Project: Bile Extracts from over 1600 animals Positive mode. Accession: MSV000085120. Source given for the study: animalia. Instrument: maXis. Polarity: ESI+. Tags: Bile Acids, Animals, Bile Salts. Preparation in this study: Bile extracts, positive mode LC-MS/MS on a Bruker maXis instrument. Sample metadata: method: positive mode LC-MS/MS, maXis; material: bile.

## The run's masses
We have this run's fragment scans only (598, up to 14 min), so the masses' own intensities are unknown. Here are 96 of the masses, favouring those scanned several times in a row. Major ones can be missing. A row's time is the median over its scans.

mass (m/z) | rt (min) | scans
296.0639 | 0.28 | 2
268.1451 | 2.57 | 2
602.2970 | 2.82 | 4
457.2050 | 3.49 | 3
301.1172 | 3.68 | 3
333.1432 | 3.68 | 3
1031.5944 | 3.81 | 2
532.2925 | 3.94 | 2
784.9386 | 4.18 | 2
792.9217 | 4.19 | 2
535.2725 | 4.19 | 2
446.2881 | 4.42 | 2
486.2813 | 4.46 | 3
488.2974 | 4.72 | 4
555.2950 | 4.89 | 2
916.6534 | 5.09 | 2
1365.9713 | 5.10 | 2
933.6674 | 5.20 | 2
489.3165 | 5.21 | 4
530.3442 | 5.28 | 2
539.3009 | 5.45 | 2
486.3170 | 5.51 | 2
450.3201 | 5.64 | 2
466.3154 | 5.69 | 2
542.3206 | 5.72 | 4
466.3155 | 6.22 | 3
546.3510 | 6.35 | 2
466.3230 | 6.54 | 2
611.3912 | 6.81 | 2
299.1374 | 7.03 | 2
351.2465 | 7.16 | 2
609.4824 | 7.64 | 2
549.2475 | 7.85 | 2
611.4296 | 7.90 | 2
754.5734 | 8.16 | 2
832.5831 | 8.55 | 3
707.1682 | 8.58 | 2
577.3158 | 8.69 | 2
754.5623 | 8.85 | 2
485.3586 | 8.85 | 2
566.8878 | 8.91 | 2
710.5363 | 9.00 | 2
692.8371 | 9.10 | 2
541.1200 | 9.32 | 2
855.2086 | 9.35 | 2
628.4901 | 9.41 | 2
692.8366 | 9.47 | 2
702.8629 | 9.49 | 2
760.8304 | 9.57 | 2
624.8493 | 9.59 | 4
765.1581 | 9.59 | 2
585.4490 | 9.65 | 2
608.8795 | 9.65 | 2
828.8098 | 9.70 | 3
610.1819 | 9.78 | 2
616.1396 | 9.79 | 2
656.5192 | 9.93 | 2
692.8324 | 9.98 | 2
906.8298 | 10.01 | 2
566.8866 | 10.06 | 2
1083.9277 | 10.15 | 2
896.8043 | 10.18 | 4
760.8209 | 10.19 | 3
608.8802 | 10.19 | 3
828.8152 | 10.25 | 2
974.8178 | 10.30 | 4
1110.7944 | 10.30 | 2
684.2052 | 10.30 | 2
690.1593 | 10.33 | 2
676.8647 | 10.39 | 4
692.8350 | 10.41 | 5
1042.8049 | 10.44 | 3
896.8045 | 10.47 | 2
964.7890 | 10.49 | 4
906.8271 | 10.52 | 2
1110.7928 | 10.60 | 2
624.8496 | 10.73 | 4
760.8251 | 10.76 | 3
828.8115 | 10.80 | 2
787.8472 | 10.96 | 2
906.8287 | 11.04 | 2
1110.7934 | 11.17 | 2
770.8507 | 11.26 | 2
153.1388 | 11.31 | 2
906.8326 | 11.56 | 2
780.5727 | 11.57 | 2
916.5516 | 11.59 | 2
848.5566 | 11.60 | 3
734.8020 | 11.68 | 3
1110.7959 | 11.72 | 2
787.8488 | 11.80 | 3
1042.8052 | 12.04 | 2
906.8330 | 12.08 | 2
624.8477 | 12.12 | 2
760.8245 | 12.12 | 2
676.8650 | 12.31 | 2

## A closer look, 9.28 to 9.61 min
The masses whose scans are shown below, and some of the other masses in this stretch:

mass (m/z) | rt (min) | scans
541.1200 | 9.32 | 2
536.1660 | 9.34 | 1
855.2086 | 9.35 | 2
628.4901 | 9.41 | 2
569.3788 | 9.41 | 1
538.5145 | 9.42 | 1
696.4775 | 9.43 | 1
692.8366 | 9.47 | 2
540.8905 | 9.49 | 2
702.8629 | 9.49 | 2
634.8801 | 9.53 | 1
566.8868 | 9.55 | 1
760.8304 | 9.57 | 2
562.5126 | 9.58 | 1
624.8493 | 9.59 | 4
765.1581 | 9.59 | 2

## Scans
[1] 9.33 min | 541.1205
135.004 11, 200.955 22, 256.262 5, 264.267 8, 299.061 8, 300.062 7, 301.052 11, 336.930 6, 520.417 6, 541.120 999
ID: Reads as siloxane background ion. This scan alone may not settle the call.

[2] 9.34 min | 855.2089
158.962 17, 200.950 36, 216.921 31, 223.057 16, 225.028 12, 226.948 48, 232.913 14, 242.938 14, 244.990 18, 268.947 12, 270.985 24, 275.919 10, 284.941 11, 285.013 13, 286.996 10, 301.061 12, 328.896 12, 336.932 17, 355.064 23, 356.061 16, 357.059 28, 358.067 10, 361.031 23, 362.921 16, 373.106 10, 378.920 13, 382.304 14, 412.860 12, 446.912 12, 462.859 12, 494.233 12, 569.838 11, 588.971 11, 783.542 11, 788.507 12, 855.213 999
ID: Ion formula probably C42H40NaO18+. This scan alone may not settle the call.

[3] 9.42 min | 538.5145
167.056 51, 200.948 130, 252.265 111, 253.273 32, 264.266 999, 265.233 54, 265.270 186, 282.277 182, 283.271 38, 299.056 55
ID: Ion formula C34H68NO3+; adduct and structure open. This scan alone may not settle the call. Some main peaks are unassigned, so the spectrum may be mixed.

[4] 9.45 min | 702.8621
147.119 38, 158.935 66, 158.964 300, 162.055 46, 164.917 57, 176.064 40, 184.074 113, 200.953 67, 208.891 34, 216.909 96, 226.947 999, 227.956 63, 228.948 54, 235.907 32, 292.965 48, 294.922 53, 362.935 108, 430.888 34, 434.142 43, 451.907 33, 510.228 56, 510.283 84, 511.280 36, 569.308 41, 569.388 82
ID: Reads as salt cluster ion. This scan alone may not settle the call.

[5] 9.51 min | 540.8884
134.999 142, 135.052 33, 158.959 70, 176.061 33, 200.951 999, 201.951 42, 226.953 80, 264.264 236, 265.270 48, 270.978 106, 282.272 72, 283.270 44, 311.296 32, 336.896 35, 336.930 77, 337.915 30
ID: Reads as inorganic or metal-containing ion.

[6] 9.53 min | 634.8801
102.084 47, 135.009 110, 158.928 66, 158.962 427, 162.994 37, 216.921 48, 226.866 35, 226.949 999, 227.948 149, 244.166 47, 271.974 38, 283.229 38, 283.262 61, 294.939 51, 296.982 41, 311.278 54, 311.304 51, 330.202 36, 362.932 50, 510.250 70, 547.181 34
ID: Reads as salt cluster ion.

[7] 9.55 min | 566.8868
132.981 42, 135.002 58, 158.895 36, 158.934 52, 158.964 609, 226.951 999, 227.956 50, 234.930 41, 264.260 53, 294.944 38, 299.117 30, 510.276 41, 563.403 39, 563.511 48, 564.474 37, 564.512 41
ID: Reads as salt cluster ion.

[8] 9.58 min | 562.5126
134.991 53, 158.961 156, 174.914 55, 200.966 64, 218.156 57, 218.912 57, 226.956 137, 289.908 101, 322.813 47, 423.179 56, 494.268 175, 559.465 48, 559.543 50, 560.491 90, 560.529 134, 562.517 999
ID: Ion formula probably C36H68NO3+. This scan alone may not settle the call.

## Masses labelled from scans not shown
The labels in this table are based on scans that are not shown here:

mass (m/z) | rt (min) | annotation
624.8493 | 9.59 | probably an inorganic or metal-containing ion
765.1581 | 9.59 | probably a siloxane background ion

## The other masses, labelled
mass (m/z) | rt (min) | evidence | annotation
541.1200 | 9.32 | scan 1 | probably a siloxane background ion
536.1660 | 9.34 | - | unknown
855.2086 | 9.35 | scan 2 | tentatively C42H40NaO18+
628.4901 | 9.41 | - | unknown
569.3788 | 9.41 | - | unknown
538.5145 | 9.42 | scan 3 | probably C34H68NO3+ (the spectrum may be mixed)
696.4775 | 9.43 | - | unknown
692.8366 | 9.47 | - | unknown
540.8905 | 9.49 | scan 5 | probably an inorganic or metal-containing ion
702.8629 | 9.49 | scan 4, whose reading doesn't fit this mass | unknown
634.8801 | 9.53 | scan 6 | probably a salt cluster ion
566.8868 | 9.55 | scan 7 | probably a salt cluster ion
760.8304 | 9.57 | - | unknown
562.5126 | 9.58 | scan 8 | tentatively C36H68NO3+